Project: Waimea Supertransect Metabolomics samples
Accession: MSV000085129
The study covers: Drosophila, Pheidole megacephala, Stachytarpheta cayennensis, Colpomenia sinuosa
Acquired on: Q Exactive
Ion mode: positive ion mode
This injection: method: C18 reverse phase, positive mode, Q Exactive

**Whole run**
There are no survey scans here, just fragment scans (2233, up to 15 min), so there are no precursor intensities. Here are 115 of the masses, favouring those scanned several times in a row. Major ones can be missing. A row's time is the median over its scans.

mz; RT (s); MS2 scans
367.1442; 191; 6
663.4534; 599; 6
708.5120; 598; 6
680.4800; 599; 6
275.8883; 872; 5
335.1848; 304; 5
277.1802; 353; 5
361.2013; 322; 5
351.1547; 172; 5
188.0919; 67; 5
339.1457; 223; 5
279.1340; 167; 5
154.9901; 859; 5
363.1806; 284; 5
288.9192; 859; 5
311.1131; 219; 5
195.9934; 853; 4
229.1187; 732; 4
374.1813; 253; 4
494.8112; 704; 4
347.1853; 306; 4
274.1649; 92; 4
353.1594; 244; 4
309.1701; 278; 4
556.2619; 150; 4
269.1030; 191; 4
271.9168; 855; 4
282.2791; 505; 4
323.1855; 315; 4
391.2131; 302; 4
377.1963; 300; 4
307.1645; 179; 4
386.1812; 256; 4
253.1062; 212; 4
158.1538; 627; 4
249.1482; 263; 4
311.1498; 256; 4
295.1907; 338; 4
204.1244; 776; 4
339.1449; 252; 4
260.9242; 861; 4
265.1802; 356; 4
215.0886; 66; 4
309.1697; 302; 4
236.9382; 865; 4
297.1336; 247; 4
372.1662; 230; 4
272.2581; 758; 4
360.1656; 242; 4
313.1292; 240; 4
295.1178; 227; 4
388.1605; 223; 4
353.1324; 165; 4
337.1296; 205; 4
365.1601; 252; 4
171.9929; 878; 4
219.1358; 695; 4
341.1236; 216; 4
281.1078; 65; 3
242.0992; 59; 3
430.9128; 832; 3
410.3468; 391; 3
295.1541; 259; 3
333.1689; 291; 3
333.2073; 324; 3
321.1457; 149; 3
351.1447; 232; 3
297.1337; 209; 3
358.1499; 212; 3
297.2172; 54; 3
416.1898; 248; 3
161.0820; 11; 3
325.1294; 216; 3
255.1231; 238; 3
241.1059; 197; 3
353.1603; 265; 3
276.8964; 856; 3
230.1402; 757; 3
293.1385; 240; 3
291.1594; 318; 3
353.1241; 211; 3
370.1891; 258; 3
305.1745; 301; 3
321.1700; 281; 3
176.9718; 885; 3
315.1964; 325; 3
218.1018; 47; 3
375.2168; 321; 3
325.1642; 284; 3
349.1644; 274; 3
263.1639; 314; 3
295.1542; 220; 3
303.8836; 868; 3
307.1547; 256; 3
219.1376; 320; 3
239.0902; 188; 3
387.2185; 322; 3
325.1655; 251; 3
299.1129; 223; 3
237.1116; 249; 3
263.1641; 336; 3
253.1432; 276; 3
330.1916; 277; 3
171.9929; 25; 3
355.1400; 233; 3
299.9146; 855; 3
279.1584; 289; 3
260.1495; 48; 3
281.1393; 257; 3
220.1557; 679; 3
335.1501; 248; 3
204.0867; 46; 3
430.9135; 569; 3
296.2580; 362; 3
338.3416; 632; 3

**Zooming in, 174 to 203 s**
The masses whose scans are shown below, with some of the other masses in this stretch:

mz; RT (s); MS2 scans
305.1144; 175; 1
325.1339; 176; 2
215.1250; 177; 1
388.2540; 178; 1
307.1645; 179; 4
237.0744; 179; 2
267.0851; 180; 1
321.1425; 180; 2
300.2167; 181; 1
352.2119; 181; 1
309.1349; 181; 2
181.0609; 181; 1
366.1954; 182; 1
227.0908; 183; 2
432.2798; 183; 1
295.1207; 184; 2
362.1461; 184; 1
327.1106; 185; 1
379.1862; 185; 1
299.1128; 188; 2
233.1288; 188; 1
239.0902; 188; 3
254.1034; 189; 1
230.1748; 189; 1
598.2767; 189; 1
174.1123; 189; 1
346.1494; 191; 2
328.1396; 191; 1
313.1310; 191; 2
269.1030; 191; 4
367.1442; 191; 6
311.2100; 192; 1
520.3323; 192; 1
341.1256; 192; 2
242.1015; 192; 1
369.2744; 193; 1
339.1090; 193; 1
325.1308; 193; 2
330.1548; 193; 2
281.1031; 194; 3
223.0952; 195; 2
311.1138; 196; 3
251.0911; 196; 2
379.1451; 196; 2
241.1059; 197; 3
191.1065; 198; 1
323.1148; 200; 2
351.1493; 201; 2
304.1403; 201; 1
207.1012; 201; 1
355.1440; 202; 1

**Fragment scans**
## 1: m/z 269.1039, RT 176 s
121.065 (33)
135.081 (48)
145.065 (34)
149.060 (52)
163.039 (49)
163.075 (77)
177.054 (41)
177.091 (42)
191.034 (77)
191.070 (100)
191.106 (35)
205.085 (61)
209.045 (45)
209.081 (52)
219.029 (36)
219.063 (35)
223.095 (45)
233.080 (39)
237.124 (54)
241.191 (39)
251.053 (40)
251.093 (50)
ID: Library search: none. No formula scored well. Neutral losses: H2O to 251.093.

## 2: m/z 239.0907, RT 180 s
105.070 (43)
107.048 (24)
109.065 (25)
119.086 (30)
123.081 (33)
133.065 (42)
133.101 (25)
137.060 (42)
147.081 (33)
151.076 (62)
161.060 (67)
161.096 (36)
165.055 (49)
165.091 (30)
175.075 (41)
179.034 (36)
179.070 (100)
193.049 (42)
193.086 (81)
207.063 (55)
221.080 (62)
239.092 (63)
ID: Ion C12H15O5+, likely [M+H]+ of C12H14O5; structure open.
Fragment ions:
  105.070 = C8H9+ loss of C4H6O5
  109.065 = C7H9O+ loss of C5H6O4
  119.086 = C9H11+ loss of C3H4O5
  123.081 = C8H11O+ loss of C4H4O4
  133.065 = C9H9O+ loss of C3H6O4
  133.101 = C10H13+ loss of C2H2O5
  137.060 = C8H9O2+ loss of C4H6O3
  147.081 = C10H11O+ loss of C2H4O4
  151.076 = C9H11O2+ loss of C3H4O3
  161.060 = C10H9O2+ loss of C2H6O3
  161.096 = C11H13O+ loss of CH2O4
  165.055 = C9H9O3+ loss of C3H6O2
  165.091 = C10H13O2+ loss of C2H2O3
  175.075 = C11H11O2+ loss of CH2O2 + H2O
  179.034 = C9H7O4+ loss of C3H8O
  193.049 = C10H9O4+ loss of C2H6O
  193.086 = C11H13O3+ loss of CH2O2
  239.092 = precursor

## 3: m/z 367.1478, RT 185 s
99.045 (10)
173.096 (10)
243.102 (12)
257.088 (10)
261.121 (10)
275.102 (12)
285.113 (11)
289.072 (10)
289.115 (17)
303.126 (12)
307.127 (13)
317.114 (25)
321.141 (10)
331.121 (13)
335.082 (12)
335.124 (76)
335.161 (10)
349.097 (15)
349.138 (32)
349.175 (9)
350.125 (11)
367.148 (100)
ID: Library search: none. No formula scored well. Neutral losses: H2O to 349.138, CH4O to 335.124, C2H4O2 to 307.127. Small ions: 99.045 C5H7O2+.

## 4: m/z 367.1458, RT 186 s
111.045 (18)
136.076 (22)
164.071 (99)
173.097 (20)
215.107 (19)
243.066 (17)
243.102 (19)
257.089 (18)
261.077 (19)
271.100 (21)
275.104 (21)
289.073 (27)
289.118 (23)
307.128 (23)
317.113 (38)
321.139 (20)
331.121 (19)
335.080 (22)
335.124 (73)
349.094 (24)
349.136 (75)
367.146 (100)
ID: Best ion formula, uncertain: C21H20FN2O3+. This scan alone may not settle the call.
Fragment ions:
  111.045 = C6H7O2+
  164.071 = C9H10NO2+
  173.097 = C12H13O+ loss of C9H7FN2O2
  215.107 = C14H15O2+ loss of C7H5FN2O
  243.102 = C15H15O3+ loss of C6H5FN2
  289.073 = C18H11NO3+•
  321.139 = C20H18FN2O+ loss of CH2O2
  331.121 = C21H17NO3+•
  349.136 = C21H18FN2O2+ loss of H2O
  367.146 = precursor

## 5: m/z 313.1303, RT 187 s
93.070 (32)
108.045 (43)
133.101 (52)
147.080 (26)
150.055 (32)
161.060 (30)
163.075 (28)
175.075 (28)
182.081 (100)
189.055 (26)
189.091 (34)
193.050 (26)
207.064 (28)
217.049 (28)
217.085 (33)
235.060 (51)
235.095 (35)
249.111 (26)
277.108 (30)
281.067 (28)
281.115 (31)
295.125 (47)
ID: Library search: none. No formula scored well. Small ions: 133.101 C10H13+, 93.070 C7H9+.

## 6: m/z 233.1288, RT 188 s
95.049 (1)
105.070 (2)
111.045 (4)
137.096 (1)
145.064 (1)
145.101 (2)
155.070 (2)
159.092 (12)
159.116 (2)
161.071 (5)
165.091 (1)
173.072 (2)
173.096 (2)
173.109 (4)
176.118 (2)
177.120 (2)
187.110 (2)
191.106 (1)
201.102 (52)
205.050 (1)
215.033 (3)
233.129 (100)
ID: Ion C13H17N2O2+, likely [M+H]+ of C13H16N2O2; structure open.
Fragment ions:
  111.045 = C6H7O2+ loss of C7H10N2
  145.101 = C11H13+ loss of C2H4N2O2
  159.092 = C10H11N2+ loss of C3H6O2
  161.071 = C9H9N2O+ loss of C4H8O
  173.109 = C11H13N2+ loss of C2H4O2
  201.102 = C12H13N2O+ loss of CH4O
  233.129 = precursor

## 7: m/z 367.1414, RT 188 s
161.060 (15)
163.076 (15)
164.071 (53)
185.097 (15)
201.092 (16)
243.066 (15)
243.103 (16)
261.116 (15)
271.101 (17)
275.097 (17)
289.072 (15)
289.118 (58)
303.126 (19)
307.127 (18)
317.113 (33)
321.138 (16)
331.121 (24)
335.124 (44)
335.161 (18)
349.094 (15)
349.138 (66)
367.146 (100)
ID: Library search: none. No formula scored well. Neutral losses: 2 H2O to 331.121, CH2O2 to 321.138, CH2O2 + H2O to 303.126.

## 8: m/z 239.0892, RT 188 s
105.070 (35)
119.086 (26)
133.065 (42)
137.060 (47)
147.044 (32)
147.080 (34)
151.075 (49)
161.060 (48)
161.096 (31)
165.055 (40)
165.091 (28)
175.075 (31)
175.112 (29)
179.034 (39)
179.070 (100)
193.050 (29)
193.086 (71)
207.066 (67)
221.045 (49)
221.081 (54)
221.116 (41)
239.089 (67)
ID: Best ion formula, uncertain: C10H16NaO5+. This scan alone may not settle the call.
Fragment ions:
  105.070 = C8H9+
  119.086 = C9H11+
  133.065 = C9H9O+
  137.060 = C8H9O2+
  147.044 = C9H7O2+
  147.080 = C10H11O+
  151.075 = C9H11O2+
  161.060 = C10H9O2+
  165.055 = C9H9O3+
  165.091 = C10H13O2+
  239.089 = precursor

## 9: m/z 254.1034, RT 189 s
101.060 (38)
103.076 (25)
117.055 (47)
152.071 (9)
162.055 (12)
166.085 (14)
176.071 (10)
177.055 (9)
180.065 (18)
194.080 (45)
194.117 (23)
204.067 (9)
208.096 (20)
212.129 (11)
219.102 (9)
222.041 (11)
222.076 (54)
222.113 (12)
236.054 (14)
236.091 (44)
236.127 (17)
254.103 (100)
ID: The ion is C12H16NO5+.
Fragment ions:
  101.060 = C5H9O2+ loss of C7H7NO3
  103.076 = C5H11O2+ loss of C7H5NO3
  117.055 = C5H9O3+ loss of C7H7NO2
  152.071 = C8H10NO2+ loss of C4H6O3
  162.055 = C9H8NO2+ loss of C3H8O3
  176.071 = C10H10NO2+ loss of C2H6O3
  177.055 = C10H9O3+ loss of C2H7NO2
  204.067 = C11H10NO3+
  222.076 = C11H12NO4+ loss of CH4O
  236.091 = C12H14NO4+ loss of H2O
  254.103 = precursor

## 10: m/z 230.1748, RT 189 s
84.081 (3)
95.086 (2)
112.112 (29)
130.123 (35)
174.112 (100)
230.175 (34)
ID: Likely Icaridin, CCC(C)OC(=O)N1CCCCC1CCO (C12H23NO3, [M+H]+). Class: Piperidines.
Candidates for C12H23NO3 [M+H]+, with the chance of each:
  Icaridin, CCC(C)OC(=O)N1CCCCC1CCO 81%
  not listed 19%
Fragment ions:
  112.112 = C7H14N+ loss of C5H10O3
  130.123 = C7H16NO+ (piece *N1CCCCC1CCO)
  174.112 = C8H16NO3+ (piece *OC(=O)N1CCCCC1CCO)
  230.175 = precursor

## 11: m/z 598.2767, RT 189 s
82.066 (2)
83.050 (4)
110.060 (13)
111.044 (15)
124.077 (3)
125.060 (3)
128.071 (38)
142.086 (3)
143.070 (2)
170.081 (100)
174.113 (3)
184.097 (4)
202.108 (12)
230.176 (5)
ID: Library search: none. Candidate ion formulas, none certain: C29H45NO10P+, score 0.24.

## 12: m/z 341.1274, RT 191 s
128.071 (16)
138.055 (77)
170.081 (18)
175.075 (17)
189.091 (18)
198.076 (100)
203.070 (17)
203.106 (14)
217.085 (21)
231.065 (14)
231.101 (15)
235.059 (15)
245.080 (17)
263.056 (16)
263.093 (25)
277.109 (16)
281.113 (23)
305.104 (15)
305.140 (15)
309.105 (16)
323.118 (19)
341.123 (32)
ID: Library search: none. No formula scored well. Neutral losses: H2O to 323.118.

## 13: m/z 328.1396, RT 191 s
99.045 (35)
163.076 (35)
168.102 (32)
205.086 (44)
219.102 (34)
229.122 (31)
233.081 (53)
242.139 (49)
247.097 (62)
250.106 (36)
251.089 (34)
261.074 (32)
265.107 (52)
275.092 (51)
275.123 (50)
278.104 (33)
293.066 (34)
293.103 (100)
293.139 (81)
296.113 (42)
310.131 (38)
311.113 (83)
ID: The ion is C15H22NO7+.
Fragment ions:
  99.045 = C5H7O2+
  163.076 = C10H11O2+ loss of C5H11NO5
  168.102 = C9H14NO2+ loss of C6H8O5
  205.086 = C12H13O3+ loss of C3H9NO4
  219.102 = C13H15O3+ loss of C2H7NO4
  233.081 = C13H13O4+
  242.139 = C12H20NO4+ loss of C3H2O3
  247.097 = C14H15O4+
  265.107 = C14H17O5+ loss of CH5NO2
  275.092 = C15H15O5+ loss of 2 H2O + NH3
  278.104 = C14H16NO5+
  293.103 = C15H17O6+ loss of H2O + NH3
  296.113 = C14H18NO6+ loss of CH4O
  310.131 = C15H20NO6+ loss of H2O
  311.113 = C15H19O7+ loss of NH3

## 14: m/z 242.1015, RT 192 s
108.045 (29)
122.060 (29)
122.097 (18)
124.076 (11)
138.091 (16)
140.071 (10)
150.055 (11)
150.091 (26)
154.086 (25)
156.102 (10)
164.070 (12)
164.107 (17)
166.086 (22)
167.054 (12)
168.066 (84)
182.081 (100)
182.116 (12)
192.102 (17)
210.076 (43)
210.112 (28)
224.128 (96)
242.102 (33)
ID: Ion C11H16NO5+, likely [M+H]+ of C11H15NO5; structure open.
Fragment ions:
  108.045 = C6H6NO+ loss of C5H10O4
  122.060 = C7H8NO+ loss of C4H8O4
  122.097 = C8H12N+ loss of C3H4O5
  124.076 = C7H10NO+ loss of C4H6O4
  138.091 = C8H12NO+ loss of C3H4O4
  140.071 = C7H10NO2+ loss of C4H6O3
  150.055 = C8H8NO2+ loss of C3H8O3
  150.091 = C9H12NO+ loss of C2H4O4
  154.086 = C8H12NO2+ loss of C3H4O3
  156.102 = C8H14NO2+ loss of C3H2O3
  164.107 = C10H14NO+ loss of CH2O4
  166.086 = C9H12NO2+ loss of C2H4O3
  168.066 = C8H10NO3+ loss of C3H6O2
  182.081 = C9H12NO3+ loss of C2H4O2
  210.076 = C10H12NO4+ loss of CH4O
  242.102 = precursor

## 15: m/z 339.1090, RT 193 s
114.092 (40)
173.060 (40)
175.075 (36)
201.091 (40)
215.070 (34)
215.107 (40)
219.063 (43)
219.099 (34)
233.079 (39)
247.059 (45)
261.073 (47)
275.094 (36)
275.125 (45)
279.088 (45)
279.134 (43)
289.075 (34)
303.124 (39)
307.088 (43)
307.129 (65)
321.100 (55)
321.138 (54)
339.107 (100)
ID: Best ion formula, uncertain: C16H19O8+. This scan alone may not settle the call.

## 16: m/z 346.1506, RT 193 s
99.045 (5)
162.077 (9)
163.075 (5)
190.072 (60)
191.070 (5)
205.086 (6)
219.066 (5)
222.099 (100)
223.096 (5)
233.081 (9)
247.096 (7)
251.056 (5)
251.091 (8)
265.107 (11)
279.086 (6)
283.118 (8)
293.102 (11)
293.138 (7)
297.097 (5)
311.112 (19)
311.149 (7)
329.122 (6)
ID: Best ion formula, uncertain: C15H24NO8+. This ion alone may not settle the call.
Fragment ions:
  99.045 = C5H7O2+
  162.077 = C6H12NO4+ loss of C9H12O4
  163.075 = C10H11O2+ loss of C5H13NO6
  190.072 = C7H12NO5+ loss of C8H12O3
  205.086 = C12H13O3+
  219.066 = C12H11O4+
  222.099 = C8H16NO6+ loss of C7H8O2
  233.081 = C13H13O4+
  247.096 = C14H15O4+
  251.056 = C12H11O6+
  251.091 = C13H15O5+
  265.107 = C14H17O5+
  279.086 = C14H15O6+
  283.118 = C14H19O6+ loss of CH5NO2
  293.102 = C15H17O6+ loss of 2 H2O + NH3
  297.097 = C14H17O7+
  311.112 = C15H19O7+ loss of H2O + NH3
  329.122 = C15H21O8+ loss of NH3

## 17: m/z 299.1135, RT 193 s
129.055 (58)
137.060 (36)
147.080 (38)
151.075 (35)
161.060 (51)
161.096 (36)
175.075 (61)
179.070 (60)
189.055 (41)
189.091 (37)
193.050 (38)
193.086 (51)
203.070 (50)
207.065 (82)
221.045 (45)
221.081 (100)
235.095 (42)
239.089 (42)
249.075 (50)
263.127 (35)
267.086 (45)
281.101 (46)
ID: Ion C14H19O7+, likely [M+H]+ of C14H18O7; structure open.
Fragment ions:
  129.055 = C6H9O3+ loss of C8H10O4
  137.060 = C8H9O2+ loss of C6H10O5
  147.080 = C10H11O+ loss of C4H8O6
  151.075 = C9H11O2+ loss of C5H8O5
  161.060 = C10H9O2+ loss of C4H10O5
  161.096 = C11H13O+ loss of C3H6O6
  175.075 = C11H11O2+ loss of C3H8O5
  179.070 = C10H11O3+ loss of C4H8O4
  189.055 = C11H9O3+
  189.091 = C12H13O2+ loss of C2H6O5
  193.050 = C10H9O4+ loss of C4H10O3
  193.086 = C11H13O3+ loss of C3H6O4
  203.070 = C12H11O3+
  207.065 = C11H11O4+ loss of C3H8O3
  221.045 = C11H9O5+
  221.081 = C12H13O4+ loss of C2H6O3
  249.075 = C13H13O5+
  267.086 = C13H15O6+ loss of CH4O

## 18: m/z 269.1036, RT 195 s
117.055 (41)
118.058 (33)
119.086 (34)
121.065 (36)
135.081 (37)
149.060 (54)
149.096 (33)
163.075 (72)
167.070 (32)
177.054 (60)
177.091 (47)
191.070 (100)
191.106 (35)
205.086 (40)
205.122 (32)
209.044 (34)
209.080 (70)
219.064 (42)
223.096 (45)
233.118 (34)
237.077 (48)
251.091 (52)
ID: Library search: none. Candidate ion formulas, none certain: C13H17O6+, score 0.70. Top candidate: [M+H]+ of C13H16O6. If C13H17O6+: assigned product ions: 251.091 C13H15O5+, 237.077 C12H13O5+, 223.096 C12H15O4+, 209.080 C11H13O4+, 205.086 C12H13O3+, 191.106 C12H15O2+, 191.070 C11H11O3+, 177.091 C11H13O2+, 177.054 C10H9O3+, 167.070 C9H11O3+, 163.075 C10H11O2+, 149.096 C10H13O+, 149.060 C9H9O2+, 135.081 C9H11O+, 121.065 C8H9O+, 119.086 C9H11+, 117.055 C5H9O3+. Neutral losses: CH4O to 237.077.

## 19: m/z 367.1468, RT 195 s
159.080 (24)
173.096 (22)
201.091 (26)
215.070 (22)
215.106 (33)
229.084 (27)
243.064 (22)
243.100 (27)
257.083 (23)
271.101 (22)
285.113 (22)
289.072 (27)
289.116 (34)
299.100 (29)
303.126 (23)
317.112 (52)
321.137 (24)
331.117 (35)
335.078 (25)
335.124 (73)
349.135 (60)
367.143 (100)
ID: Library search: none. No formula scored well.

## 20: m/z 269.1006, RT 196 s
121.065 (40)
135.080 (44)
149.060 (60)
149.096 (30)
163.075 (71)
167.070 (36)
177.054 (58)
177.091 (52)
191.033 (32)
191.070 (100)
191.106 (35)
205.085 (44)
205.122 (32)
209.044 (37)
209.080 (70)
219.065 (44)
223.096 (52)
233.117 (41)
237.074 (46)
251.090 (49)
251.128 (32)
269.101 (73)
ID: The ion is C13H17O6+.
Fragment ions:
  121.065 = C8H9O+ loss of C5H8O5
  135.080 = C9H11O+ loss of C4H6O5
  149.060 = C9H9O2+ loss of C4H8O4
  149.096 = C10H13O+ loss of C3H4O5
  163.075 = C10H11O2+ loss of C3H6O4
  167.070 = C9H11O3+ loss of C4H6O3
  177.054 = C10H9O3+ loss of C3H8O3
  177.091 = C11H13O2+ loss of C2H4O4
  191.033 = C10H7O4+
  191.070 = C11H11O3+ loss of C2H6O3
  191.106 = C12H15O2+ loss of CH2O4
  209.044 = C10H9O5+ loss of C3H8O
  219.065 = C12H11O4+
  223.096 = C12H15O4+ loss of CH2O2
  269.101 = precursor

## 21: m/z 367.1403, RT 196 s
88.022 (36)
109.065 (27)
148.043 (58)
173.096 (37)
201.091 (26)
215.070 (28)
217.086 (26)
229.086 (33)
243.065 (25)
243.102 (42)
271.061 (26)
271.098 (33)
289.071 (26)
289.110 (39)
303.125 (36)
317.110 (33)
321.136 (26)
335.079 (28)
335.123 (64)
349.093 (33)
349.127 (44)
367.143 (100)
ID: Ion C18H23O8+, likely [M+H]+ of C18H22O8; structure open. This scan alone may not settle the call.
Fragment ions:
  109.065 = C7H9O+
  173.096 = C12H13O+ loss of C6H10O7
  201.091 = C13H13O2+ loss of C5H10O6
  217.086 = C13H13O3+ loss of C5H10O5
  229.086 = C14H13O3+ loss of C4H10O5
  243.102 = C15H15O3+ loss of C3H8O5
  271.061 = C15H11O5+
  271.098 = C16H15O4+
  289.071 = C15H13O6+
  303.125 = C17H19O5+ loss of CH2O2 + H2O
  321.136 = C17H21O6+ loss of CH2O2
  349.127 = C18H21O7+ loss of H2O
  367.143 = precursor

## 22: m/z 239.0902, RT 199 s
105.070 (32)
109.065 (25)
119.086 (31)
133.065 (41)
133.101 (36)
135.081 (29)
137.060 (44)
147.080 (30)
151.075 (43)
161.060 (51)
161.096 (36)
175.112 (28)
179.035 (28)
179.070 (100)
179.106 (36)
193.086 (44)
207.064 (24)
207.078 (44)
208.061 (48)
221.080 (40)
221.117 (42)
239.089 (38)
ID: The ion is C12H15O5+. This scan alone may not settle the call.
Fragment ions:
  105.070 = C8H9+ loss of C4H6O5
  109.065 = C7H9O+ loss of C5H6O4
  119.086 = C9H11+ loss of C3H4O5
  133.065 = C9H9O+ loss of C3H6O4
  133.101 = C10H13+ loss of C2H2O5
  135.081 = C9H11O+ loss of C3H4O4
  137.060 = C8H9O2+ loss of C4H6O3
  147.080 = C10H11O+ loss of C2H4O4
  151.075 = C9H11O2+ loss of C3H4O3
  161.060 = C10H9O2+ loss of C2H6O3
  161.096 = C11H13O+ loss of CH2O4
  179.035 = C9H7O4+ loss of C3H8O
  179.070 = C10H11O3+ loss of C2H4O2
  193.086 = C11H13O3+ loss of CH2O2
  221.080 = C12H13O4+ loss of H2O

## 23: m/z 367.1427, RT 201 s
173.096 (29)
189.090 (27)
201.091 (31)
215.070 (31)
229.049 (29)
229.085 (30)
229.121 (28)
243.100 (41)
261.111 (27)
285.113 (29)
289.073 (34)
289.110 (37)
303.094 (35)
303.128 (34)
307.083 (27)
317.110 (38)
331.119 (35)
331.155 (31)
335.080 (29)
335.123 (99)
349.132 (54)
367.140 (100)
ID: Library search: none. No formula scored well. Neutral losses: H2O to 349.132, CH2O2 + H2O to 303.128.

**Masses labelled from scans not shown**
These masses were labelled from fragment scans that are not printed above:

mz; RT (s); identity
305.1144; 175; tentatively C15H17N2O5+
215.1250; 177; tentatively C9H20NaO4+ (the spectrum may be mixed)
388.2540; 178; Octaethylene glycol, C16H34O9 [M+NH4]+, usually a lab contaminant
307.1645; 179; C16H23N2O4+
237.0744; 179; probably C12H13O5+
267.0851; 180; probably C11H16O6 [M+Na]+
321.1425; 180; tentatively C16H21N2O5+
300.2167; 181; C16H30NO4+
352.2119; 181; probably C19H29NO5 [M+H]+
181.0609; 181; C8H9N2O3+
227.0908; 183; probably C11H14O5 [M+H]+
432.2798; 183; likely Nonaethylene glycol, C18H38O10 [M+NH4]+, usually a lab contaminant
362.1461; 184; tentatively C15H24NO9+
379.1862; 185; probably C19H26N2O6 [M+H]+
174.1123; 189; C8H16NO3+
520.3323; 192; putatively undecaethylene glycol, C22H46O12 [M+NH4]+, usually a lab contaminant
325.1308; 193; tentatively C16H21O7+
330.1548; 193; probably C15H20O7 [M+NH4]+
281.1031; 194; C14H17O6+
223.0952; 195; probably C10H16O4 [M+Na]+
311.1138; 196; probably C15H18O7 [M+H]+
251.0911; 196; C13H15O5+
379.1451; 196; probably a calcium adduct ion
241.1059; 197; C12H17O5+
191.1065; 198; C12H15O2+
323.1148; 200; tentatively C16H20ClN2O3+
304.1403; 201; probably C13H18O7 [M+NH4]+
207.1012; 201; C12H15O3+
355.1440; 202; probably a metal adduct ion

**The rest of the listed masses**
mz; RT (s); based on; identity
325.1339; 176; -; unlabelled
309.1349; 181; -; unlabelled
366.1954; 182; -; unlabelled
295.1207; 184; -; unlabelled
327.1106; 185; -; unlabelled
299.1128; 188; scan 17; probably C14H18O7 [M+H]+
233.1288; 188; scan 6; probably C13H16N2O2 [M+H]+
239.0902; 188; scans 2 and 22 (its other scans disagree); probably C12H14O5 [M+H]+
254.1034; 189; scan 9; C12H16NO5+
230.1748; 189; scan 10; likely Icaridin, C12H23NO3 [M+H]+
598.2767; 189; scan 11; unlabelled
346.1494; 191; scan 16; tentatively C15H24NO8+
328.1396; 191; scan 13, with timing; probably [M+NH4]+ of the molecule that gives 311.1138 (C15H18O7)
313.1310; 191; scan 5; unlabelled
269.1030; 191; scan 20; C13H17O6+
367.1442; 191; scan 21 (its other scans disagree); probably C18H22O8 [M+H]+
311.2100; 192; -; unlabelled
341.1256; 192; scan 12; unlabelled
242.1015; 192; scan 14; probably C11H15NO5 [M+H]+
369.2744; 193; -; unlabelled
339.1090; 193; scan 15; tentatively C16H19O8+
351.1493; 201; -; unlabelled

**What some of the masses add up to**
- At 196 s, 2 masses probably come from one molecule, C15H18O7: 311.1138 [M+H]+ and 328.1396 [M+NH4]+.